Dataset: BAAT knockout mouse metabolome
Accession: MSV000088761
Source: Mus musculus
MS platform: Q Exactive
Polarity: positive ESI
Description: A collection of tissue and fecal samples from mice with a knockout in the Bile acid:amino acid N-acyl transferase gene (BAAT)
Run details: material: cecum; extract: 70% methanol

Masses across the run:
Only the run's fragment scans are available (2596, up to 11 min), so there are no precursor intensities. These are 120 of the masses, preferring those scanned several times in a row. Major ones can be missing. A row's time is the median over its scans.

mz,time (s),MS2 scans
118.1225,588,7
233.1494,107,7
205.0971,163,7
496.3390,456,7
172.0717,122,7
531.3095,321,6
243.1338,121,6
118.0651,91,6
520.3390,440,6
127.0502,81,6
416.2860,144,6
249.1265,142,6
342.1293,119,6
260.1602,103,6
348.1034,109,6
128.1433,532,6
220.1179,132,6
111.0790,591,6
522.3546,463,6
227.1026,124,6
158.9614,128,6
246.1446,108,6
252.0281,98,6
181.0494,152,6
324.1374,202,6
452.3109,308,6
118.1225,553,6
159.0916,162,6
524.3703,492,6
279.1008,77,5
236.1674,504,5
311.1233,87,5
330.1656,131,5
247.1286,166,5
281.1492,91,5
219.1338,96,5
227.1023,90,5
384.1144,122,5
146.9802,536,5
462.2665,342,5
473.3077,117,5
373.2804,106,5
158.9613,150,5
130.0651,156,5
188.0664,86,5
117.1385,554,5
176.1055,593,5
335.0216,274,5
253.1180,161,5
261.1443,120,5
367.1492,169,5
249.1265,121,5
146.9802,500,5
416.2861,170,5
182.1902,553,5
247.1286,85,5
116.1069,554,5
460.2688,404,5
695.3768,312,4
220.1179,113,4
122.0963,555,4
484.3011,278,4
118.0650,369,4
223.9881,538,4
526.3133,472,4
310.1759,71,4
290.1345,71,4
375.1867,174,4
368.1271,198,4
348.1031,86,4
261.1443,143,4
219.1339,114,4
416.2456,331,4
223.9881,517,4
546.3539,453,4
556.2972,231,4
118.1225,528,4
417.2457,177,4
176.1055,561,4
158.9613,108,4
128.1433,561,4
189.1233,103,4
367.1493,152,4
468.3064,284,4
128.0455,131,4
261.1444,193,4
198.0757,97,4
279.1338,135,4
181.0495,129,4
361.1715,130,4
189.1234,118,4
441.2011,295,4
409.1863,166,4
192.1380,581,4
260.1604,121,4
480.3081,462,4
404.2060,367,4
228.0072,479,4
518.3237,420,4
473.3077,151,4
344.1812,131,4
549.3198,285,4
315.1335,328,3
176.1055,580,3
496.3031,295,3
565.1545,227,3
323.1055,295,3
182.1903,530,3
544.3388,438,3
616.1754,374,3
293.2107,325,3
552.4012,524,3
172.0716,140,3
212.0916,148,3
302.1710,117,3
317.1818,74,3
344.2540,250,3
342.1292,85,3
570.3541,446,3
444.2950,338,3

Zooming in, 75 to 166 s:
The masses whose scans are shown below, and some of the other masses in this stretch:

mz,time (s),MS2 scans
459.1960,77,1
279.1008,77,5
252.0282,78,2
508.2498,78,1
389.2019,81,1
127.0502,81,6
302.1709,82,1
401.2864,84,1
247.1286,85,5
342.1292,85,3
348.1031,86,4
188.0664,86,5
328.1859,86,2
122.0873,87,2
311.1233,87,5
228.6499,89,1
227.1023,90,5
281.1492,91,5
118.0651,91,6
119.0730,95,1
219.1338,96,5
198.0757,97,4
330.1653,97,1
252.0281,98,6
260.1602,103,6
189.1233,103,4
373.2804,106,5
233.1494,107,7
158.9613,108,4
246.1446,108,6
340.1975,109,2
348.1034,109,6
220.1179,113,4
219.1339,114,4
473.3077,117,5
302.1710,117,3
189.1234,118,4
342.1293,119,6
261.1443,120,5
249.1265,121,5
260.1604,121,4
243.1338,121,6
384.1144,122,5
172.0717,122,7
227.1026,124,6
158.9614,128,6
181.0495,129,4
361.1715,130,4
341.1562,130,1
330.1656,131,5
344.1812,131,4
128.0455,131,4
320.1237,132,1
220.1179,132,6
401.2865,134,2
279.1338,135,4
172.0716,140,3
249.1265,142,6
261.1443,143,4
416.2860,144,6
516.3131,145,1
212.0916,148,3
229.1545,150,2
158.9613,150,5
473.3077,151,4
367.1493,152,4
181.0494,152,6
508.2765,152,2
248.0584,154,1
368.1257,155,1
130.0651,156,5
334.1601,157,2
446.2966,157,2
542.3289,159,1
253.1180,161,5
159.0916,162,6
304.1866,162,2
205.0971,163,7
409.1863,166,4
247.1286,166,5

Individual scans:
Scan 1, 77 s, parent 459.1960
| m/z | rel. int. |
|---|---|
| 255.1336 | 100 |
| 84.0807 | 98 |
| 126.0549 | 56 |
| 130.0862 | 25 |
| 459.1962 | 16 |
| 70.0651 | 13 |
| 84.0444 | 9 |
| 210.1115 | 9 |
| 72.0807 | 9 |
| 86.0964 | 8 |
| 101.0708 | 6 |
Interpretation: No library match. Ranked ion formulas (unconfirmed): C20H31N2O10+, score 0.40. Fragments with one fitting formula: 130.0862 C6H12NO2+, 126.0549 C6H8NO2+, 84.0807 C5H10N+, 84.0444 C4H6NO+, 70.0651 C4H8N+. Commonly read as 84.0807 (lysine or pipecolate immonium), though other structures fit.

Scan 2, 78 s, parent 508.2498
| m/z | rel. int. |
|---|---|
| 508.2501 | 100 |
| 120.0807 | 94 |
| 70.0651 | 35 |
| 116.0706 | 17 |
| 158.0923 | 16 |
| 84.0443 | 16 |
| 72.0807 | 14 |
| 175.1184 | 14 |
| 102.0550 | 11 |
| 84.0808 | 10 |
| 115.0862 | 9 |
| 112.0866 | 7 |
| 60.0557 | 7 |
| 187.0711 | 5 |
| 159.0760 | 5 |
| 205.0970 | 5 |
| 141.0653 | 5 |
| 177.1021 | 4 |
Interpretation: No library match. Ranked ion formulas (unconfirmed): C21H38N3O11+, score 0.81. If C21H38N3O11+: assigned ions: 158.0923 C6H12N3O2+, 120.0807 C8H10N+, 116.0706 C5H10NO2+, 84.0443 C4H6NO+, 72.0807 C4H10N+, 70.0651 C4H8N+.

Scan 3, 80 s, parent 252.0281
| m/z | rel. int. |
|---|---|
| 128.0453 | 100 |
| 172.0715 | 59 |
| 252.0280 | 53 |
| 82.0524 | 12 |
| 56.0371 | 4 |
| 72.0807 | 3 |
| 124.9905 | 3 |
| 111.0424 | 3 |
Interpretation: Likely 2-(2-methyl-5-nitroimidazol-1-yl)ethyl hydrogen sulfate, Cc1ncc([N+](=O)[O-])n1CCOS(=O)(=O)O (C6H9N3O6S, [M+H]+).
Structure candidates for C6H9N3O6S [M+H]+, most likely first:
0.78 2-(2-methyl-5-nitroimidazol-1-yl)ethyl hydrogen sulfate, Cc1ncc([N+](=O)[O-])n1CCOS(=O)(=O)O
0.22 none of these

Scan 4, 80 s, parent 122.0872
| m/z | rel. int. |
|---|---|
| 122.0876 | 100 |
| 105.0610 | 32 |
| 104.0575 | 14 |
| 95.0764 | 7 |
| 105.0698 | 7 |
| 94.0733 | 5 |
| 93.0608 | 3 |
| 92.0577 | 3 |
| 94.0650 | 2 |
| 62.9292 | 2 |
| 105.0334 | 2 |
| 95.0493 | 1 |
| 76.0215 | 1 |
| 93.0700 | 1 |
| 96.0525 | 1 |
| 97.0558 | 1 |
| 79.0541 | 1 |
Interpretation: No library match. Formula: undetermined. Neutral losses: NH3 to 105.0610, HCN to 95.0764.

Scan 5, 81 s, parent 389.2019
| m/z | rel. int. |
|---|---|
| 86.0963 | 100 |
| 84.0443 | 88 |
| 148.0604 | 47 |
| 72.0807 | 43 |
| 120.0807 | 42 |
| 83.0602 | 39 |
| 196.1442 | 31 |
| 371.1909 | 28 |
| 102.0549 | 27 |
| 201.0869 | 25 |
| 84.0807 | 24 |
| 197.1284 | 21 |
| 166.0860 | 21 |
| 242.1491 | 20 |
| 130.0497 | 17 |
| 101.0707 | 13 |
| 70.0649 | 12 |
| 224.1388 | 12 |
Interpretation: Assigned product ions: 148.0604 C5H10NO4+, 120.0807 C8H10N+, 86.0963 C5H12N+, 84.0443 C4H6NO+, 83.0602 C4H7N2+, 72.0807 C4H10N+. Tentatively Gln-Leu-Glu, CC(C)CC(NC(=O)C(N)CCC(N)=O)C(=O)NC(CCC(=O)O)C(=O)O or a related isomer (C16H28N4O7, [M+H]+).
Structure candidates for C16H28N4O7 [M+H]+, most likely first:
0.41 Gln-Leu-Glu, CC(C)CC(NC(=O)C(N)CCC(N)=O)C(=O)NC(CCC(=O)O)C(=O)O
0.04 Gln-Ile-Glu, CCC(C)C(NC(=O)C(N)CCC(N)=O)C(=O)NC(CCC(=O)O)C(=O)O
0.55 none of these

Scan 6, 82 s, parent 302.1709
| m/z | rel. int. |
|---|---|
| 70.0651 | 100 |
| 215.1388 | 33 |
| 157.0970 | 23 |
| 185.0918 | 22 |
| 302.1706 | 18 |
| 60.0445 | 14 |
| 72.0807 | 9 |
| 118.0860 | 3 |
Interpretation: Peaks explained: 215.1388 C10H19N2O3+, 157.0970 C7H13N2O2+, 70.0651 C4H8N+. [M+H]+ of C13H23N3O5; probably Ser-Pro-Val, CC(C)C(NC(=O)C1CCCN1C(=O)C(N)CO)C(=O)O or a near isomer. Likely class: Carboxylic acids and derivatives.

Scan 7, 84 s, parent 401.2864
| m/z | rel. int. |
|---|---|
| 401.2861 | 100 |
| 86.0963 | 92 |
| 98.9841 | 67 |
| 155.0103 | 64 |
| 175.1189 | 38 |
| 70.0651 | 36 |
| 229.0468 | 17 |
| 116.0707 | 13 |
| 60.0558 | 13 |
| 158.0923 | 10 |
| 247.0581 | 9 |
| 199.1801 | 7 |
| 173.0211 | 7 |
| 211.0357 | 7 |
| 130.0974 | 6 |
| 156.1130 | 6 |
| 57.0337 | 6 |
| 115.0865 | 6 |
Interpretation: Fragment formulas: 175.1189 C6H15N4O2+, 86.0963 C5H12N+, 70.0651 C4H8N+. Tentatively Ile-Arg-Leu, CCC(C)C(N)C(=O)NC(CCCN=C(N)N)C(=O)NC(CC(C)C)C(=O)O or a related isomer (C18H36N6O4, [M+H]+).

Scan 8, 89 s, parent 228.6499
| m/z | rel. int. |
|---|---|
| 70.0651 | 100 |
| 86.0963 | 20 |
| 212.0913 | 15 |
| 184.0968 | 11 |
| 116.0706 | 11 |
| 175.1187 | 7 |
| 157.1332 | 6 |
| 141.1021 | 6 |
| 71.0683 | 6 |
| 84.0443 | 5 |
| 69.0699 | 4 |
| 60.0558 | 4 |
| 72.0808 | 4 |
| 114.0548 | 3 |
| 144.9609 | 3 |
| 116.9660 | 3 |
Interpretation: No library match. Formula: undetermined.

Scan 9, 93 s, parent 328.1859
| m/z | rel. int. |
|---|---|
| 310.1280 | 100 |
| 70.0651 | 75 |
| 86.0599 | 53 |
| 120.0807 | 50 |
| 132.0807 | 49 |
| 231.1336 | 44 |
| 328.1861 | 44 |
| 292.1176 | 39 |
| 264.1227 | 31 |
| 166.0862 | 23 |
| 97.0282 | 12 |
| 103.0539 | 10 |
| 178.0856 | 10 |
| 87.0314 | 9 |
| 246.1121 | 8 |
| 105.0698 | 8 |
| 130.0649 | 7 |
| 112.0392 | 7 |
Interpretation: Ion C15H26N3O5+, likely [M+H]+ of C15H25N3O5; structure open.
Structure candidates for C15H25N3O5 [M+H]+, most likely first:
0.15 CC(C)C(NC(=O)C1CC(O)CN1C(=O)C1CCCN1)C(=O)O (in silico)
0.85 none of these

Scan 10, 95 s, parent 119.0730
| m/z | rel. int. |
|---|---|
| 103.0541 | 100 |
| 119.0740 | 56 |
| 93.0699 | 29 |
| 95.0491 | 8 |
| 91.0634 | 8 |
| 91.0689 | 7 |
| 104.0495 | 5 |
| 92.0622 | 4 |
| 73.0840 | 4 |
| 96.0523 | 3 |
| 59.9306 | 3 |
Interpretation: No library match. Formula: undetermined. Fragments with one fitting formula: 104.0495 C7H6N+, 103.0541 C8H7+.

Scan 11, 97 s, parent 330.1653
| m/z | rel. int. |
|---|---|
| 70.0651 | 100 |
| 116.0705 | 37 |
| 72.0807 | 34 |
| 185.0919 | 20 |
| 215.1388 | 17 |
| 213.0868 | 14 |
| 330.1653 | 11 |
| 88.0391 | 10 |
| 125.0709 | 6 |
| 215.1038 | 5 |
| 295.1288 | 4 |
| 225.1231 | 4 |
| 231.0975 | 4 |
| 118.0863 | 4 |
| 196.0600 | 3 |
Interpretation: Peaks explained: 215.1388 C10H19N2O3+, 213.0868 C9H13N2O4+, 185.0919 C8H13N2O3+, 116.0705 C5H10NO2+, 72.0807 C4H10N+, 70.0651 C4H8N+. Tentatively Asp-Pro-Val, CC(C)C(NC(=O)C1CCCN1C(=O)C(N)CC(=O)O)C(=O)O or a related isomer (C14H23N3O6, [M+H]+).

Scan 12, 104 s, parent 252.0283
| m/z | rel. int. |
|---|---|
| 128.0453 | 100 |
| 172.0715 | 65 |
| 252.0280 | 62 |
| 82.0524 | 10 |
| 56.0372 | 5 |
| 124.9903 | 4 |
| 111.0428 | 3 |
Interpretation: Fragment formulas: 172.0715 C6H10N3O3+, 128.0453 C4H6N3O2+. Likely 2-(2-methyl-5-nitroimidazol-1-yl)ethyl hydrogen sulfate, Cc1ncc([N+](=O)[O-])n1CCOS(=O)(=O)O (C6H9N3O6S, [M+H]+).
Structure candidates for C6H9N3O6S [M+H]+, most likely first:
0.78 2-(2-methyl-5-nitroimidazol-1-yl)ethyl hydrogen sulfate, Cc1ncc([N+](=O)[O-])n1CCOS(=O)(=O)O
0.22 none of these

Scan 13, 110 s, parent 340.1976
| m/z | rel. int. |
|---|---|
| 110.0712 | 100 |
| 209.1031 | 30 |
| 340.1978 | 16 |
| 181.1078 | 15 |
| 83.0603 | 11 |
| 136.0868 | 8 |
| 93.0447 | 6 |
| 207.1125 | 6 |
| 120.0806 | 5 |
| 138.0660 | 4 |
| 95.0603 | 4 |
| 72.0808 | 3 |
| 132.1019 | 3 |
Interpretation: Tentatively CC(C)CC(N)C(=O)NC(Cc1cnc[nH]1)C(=O)NC(C)C(=O)O or a related isomer (C15H25N5O4, [M+H]+).

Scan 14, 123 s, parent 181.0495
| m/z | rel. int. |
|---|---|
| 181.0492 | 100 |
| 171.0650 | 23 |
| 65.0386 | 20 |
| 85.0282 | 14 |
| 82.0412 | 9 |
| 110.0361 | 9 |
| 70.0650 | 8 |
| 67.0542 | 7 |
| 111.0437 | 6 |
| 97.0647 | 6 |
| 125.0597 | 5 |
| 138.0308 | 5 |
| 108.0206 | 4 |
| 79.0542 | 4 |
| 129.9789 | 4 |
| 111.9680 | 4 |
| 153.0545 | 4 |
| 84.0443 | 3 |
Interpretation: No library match. Formula: undetermined. Neutral losses: CO to 153.0545. Fragments with one fitting formula: 125.0597 C7H9O2+, 111.0437 C6H7O2+, 85.0282 C4H5O2+, 67.0542 C5H7+, 65.0386 C5H5+.

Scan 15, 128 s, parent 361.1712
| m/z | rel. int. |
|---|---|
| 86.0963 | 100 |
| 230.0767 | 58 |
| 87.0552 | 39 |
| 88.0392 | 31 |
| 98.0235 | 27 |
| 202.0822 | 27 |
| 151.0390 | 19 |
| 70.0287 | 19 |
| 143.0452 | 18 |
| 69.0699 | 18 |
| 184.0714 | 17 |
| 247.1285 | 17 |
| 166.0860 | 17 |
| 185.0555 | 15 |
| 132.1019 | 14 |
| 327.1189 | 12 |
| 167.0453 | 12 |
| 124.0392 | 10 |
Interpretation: Ion C14H25N4O7+, likely [M+H]+ of C14H24N4O7; structure open.

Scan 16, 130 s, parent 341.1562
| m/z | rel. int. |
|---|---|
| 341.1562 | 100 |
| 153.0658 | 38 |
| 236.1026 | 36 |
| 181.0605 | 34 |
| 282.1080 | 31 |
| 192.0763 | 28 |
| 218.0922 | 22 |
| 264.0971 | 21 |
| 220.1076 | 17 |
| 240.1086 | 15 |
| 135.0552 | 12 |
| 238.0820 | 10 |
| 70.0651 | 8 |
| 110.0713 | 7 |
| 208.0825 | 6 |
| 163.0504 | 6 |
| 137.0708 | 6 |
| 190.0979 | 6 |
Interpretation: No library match. Ranked ion formulas (unconfirmed): C13H21N6O5+, score 0.47. Fragments with one fitting formula: 137.0708 C7H9N2O+, 110.0713 C5H8N3+, 70.0651 C4H8N+. Commonly read as 110.0713 (histidine immonium), 70.0651 (proline immonium), though other structures fit.

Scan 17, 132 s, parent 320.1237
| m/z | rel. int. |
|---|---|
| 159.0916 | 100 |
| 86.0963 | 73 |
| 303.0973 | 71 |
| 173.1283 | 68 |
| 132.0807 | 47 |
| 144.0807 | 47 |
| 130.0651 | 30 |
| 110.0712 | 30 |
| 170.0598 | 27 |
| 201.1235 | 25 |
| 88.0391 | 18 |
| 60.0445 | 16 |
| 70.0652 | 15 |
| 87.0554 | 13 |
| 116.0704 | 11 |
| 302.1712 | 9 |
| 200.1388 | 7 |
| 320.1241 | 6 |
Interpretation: Fragment formulas: 159.0916 C10H11N2+, 86.0963 C5H12N+. [M+H]+ of C15H17N3O5; probably Tryptophyl-Aspartate, NC(Cc1c[nH]c2ccccc12)C(=O)NC(CC(=O)O)C(=O)O or a near isomer. Likely class: Carboxylic acids and derivatives.

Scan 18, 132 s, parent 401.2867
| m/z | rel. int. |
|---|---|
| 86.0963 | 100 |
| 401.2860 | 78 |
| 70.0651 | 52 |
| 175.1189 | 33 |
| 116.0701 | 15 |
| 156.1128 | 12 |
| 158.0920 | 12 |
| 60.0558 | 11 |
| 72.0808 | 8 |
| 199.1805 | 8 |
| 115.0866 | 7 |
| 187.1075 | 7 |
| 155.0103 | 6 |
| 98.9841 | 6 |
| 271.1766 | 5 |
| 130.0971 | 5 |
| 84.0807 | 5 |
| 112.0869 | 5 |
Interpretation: Tentatively Ile-Arg-Leu, CCC(C)C(N)C(=O)NC(CCCN=C(N)N)C(=O)NC(CC(C)C)C(=O)O or a related isomer (C18H36N6O4, [M+H]+).

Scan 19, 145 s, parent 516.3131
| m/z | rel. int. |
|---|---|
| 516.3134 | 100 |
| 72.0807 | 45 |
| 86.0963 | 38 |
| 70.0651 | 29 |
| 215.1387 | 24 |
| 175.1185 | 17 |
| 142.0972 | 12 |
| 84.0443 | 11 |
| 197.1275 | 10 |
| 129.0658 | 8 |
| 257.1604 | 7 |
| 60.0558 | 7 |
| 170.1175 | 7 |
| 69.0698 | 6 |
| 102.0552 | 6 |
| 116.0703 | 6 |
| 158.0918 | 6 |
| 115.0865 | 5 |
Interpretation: Ion C22H42N7O7+, likely [M+H]+ of C22H41N7O7; structure open. This scan alone may not settle the call.

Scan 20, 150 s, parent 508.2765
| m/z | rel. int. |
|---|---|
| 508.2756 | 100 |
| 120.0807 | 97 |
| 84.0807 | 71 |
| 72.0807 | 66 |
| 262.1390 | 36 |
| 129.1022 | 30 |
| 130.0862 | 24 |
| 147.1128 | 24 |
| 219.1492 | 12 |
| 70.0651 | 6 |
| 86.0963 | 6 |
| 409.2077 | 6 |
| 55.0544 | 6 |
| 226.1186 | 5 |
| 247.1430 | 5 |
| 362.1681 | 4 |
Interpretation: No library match. Ranked ion formulas (unconfirmed): C24H38N5O7+, score 0.13. Fragments with one fitting formula: 130.0862 C6H12NO2+, 129.1022 C6H13N2O+, 120.0807 C8H10N+, 84.0807 C5H10N+, 72.0807 C4H10N+. Commonly read as 120.0807 (phenylalanine immonium), 84.0807 (lysine or pipecolate immonium), though other structures fit.

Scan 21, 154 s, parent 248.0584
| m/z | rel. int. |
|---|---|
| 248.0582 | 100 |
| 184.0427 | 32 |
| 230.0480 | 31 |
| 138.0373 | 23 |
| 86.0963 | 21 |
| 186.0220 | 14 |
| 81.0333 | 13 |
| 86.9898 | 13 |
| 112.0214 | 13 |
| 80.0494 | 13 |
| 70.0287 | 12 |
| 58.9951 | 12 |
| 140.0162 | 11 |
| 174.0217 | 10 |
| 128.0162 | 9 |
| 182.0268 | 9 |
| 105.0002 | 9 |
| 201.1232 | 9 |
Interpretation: Assigned ions: 230.0480 C9H12NO4S+, 186.0220 C7H8NO3S+, 184.0427 C8H10NO2S+, 138.0373 C7H8NS+, 86.0963 C5H12N+, 81.0333 C5H5O+. Composition C9H14NO5S+; not identified further.

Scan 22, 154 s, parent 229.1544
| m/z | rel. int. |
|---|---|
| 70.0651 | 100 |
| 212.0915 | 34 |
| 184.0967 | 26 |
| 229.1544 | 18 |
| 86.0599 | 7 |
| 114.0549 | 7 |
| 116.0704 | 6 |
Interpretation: Fragment formulas: 184.0967 C9H14NO3+, 86.0599 C4H8NO+, 70.0651 C4H8N+. Ion C11H21N2O3+, likely [M+H]+ of C11H20N2O3; structure open.
Structure candidates for C11H20N2O3 [M+H]+, most likely first:
0.10 1-(6-aminohexanoyl)pyrrolidine-2-carboxylic acid, NCCCCCC(=O)N1CCCC1C(=O)O (in silico)
0.90 none of these

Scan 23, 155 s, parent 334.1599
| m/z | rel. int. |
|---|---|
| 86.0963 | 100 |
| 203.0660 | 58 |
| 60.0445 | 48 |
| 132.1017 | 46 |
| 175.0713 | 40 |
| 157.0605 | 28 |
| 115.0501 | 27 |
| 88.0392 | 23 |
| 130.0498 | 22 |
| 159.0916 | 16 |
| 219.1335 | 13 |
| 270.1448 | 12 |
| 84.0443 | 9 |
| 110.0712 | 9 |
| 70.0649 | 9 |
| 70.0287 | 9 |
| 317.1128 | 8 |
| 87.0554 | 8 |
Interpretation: Fragments: 203.0660 C7H11N2O5+, 175.0713 C6H11N2O4+, 157.0605 C6H9N2O3+, 132.1017 C6H14NO2+, 86.0963 C5H12N+, 60.0445 C2H6NO+. Tentatively Ser-Asp-Ile, CCC(C)C(NC(=O)C(CC(=O)O)NC(=O)C(N)CO)C(=O)O or a related isomer (C13H23N3O7, [M+H]+). Likely class: Polypeptides.
Structure candidates for C13H23N3O7 [M+H]+, most likely first:
0.28 Ser-Asp-Ile, CCC(C)C(NC(=O)C(CC(=O)O)NC(=O)C(N)CO)C(=O)O
0.07 Ser-Asp-Leu, CC(C)CC(NC(=O)C(CC(=O)O)NC(=O)C(N)CO)C(=O)O
0.65 none of these

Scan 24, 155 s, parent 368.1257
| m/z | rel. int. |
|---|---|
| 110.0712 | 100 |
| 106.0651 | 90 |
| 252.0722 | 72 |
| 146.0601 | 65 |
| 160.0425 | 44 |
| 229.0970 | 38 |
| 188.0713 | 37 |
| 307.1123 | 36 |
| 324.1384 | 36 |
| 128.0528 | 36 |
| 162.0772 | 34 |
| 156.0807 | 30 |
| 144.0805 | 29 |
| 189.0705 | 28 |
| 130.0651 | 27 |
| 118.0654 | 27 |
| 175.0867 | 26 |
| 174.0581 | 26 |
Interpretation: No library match. Formula: undetermined. Fragments with one fitting formula: 162.0772 C7H8N5+, 156.0807 C11H10N+, 144.0805 C10H10N+, 110.0712 C5H8N3+, 106.0651 C7H8N+. Commonly read as 110.0712 (histidine immonium), though other structures fit.

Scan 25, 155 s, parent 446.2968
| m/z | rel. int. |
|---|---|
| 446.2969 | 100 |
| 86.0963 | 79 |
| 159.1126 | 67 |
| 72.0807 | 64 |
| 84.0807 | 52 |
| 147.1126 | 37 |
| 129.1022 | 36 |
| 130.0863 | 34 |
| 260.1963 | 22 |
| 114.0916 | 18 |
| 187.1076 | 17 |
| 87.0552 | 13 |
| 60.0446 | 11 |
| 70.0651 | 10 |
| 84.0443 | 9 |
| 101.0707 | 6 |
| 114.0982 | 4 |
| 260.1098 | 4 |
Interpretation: Ion C20H40N5O6+, likely [M+H]+ of C20H39N5O6; structure open.

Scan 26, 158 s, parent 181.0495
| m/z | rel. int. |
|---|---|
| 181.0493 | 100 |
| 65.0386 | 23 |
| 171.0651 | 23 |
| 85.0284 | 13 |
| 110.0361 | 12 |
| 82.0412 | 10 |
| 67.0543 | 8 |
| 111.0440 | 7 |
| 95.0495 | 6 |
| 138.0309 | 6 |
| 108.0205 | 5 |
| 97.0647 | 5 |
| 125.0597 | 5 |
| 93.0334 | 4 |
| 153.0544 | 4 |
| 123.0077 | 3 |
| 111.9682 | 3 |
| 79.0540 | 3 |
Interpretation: Likely Syringic acid, COc1cc(C(=O)O)cc(OC)c1O (C9H10O5, [M+H-H2O]+).
Structure candidates for C9H10O5 [M+H-H2O]+, most likely first:
0.73 Syringic acid, COc1cc(C(=O)O)cc(OC)c1O
0.05 3-Hydroxy-4,5-dimethoxybenzoic acid, COc1cc(C(=O)O)cc(O)c1OC
0.22 none of these

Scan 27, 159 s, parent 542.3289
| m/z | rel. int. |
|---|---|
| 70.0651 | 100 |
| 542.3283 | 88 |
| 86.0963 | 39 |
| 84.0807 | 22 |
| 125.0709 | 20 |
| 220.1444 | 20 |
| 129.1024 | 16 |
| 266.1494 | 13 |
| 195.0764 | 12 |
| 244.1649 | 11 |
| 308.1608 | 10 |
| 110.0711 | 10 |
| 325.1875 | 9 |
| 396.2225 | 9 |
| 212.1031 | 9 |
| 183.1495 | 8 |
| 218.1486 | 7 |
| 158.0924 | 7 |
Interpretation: Ion C24H44N7O7+, likely [M+H]+ of C24H43N7O7; structure open.
Structure candidates for C24H43N7O7 [M+H]+, most likely first:
0.15 CC(C)CC(NC(=O)C1CCCN1C(=O)C(N)CC(N)=O)C(=O)NC(C)C(=O)NC(CCCCN)C(=O)O (in silico)
0.85 none of these

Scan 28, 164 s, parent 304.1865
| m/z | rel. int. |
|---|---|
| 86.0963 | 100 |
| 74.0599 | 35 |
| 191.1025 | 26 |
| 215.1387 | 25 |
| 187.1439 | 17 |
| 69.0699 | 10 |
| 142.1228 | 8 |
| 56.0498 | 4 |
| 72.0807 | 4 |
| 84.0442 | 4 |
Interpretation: Fragment formulas: 215.1387 C10H19N2O3+, 191.1025 C7H15N2O4+, 187.1439 C9H19N2O2+, 86.0963 C5H12N+, 74.0599 C3H8NO+, 69.0699 C5H9+. Ion C13H26N3O5+, likely [M+H]+ of C13H25N3O5; structure open. Likely class: Polypeptides.
Structure candidates for C13H25N3O5 [M+H]+, most likely first:
0.45 Ile-Thr-Ala, CCC(C)C(N)C(=O)NC(C(=O)NC(C)C(=O)O)C(C)O
0.06 Leu-Thr-Ala, CC(C)CC(N)C(=O)NC(C(=O)NC(C)C(=O)O)C(C)O
0.49 none of these

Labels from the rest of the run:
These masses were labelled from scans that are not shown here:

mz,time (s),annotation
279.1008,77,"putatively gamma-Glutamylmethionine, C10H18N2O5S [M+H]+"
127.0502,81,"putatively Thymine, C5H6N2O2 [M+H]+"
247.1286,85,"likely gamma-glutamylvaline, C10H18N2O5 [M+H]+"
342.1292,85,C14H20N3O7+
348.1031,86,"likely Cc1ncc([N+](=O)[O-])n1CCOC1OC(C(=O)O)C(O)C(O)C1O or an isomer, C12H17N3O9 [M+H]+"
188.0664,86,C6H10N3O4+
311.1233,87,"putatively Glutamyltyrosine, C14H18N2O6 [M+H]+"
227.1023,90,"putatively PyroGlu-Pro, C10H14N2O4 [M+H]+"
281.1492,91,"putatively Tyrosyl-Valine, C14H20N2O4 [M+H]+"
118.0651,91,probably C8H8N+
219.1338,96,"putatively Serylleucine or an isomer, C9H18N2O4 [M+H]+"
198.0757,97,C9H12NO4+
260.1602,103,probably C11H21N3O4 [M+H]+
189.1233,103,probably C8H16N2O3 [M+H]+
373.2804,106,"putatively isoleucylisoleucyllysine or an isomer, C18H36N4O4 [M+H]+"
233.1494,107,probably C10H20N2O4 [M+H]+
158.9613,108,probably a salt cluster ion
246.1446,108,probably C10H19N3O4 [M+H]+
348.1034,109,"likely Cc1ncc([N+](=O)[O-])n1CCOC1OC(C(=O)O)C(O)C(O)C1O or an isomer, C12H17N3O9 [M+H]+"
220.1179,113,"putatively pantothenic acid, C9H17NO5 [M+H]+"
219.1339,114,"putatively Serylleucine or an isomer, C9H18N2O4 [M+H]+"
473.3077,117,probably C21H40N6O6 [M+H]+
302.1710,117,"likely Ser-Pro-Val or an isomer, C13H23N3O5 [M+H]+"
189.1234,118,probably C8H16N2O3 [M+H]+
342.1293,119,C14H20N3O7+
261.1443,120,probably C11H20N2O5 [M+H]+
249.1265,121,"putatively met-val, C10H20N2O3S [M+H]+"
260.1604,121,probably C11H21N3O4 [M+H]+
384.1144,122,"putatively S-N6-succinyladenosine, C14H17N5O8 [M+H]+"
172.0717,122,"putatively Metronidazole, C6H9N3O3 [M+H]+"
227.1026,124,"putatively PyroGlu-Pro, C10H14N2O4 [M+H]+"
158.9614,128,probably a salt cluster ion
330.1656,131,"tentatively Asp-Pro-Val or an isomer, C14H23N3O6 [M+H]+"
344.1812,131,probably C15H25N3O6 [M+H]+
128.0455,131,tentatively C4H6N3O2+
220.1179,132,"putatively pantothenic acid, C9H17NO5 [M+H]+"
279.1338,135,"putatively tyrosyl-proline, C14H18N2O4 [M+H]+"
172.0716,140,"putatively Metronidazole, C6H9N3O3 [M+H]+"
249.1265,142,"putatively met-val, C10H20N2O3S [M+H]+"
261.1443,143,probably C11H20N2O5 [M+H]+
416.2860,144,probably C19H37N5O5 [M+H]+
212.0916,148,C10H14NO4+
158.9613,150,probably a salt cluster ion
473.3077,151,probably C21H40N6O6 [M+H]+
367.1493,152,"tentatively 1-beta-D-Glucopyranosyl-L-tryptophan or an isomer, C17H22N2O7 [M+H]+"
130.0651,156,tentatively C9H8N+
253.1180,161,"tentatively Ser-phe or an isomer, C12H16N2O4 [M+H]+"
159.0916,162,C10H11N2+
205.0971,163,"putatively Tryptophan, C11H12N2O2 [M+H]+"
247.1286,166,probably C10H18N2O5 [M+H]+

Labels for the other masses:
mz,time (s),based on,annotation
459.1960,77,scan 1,unknown
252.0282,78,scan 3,"likely 2-(2-methyl-5-nitroimidazol-1-yl)ethyl hydrogen sulfate, C6H9N3O6S [M+H]+"
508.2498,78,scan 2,unknown
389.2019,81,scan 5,"tentatively Gln-Leu-Glu or an isomer, C16H28N4O7 [M+H]+"
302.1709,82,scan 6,"likely Ser-Pro-Val or an isomer, C13H23N3O5 [M+H]+"
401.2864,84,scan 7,"tentatively Ile-Arg-Leu or an isomer, C18H36N6O4 [M+H]+"
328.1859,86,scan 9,probably C15H25N3O5 [M+H]+
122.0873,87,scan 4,unknown
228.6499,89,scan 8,unknown
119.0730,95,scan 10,unknown
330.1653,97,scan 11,"tentatively Asp-Pro-Val or an isomer, C14H23N3O6 [M+H]+"
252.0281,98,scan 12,"likely 2-(2-methyl-5-nitroimidazol-1-yl)ethyl hydrogen sulfate, C6H9N3O6S [M+H]+"
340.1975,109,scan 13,"tentatively CC(C)CC(N)C(=O)NC(Cc1cnc[nH]1)C(=O)NC(C)C(=O)O or an isomer, C15H25N5O4 [M+H]+"
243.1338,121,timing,probably [M+H-NH3]+ of the molecule that gives 260.1604 (C11H21N3O4)
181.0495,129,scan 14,unknown
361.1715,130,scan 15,probably C14H24N4O7 [M+H]+
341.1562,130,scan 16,unknown
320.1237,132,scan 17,"likely Tryptophyl-Aspartate or an isomer, C15H17N3O5 [M+H]+"
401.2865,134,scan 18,"tentatively Ile-Arg-Leu or an isomer, C18H36N6O4 [M+H]+"
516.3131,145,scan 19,probably C22H41N7O7 [M+H]+
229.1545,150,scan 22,probably C11H20N2O3 [M+H]+
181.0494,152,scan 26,"likely Syringic acid, C9H10O5 [M+H-H2O]+"
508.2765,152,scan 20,unknown
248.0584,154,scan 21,C9H14NO5S+
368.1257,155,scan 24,unknown
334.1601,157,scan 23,"tentatively Ser-Asp-Ile or an isomer, C13H23N3O7 [M+H]+"
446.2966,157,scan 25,probably C20H39N5O6 [M+H]+
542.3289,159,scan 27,probably C24H43N7O7 [M+H]+
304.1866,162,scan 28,probably C13H25N3O5 [M+H]+
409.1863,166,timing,probably [2M+H]+ of the molecule that gives 205.0971 (putatively Tryptophan)

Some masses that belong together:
- At 121 s, 2 masses probably come from one molecule, C11H21N3O4: 260.1604 [M+H]+ and 243.1338 [M+H-NH3]+.
- At 163 s, 2 masses probably come from one molecule, putatively Tryptophan (C11H12N2O2): 205.0971 [M+H]+ and 409.1863 [2M+H]+.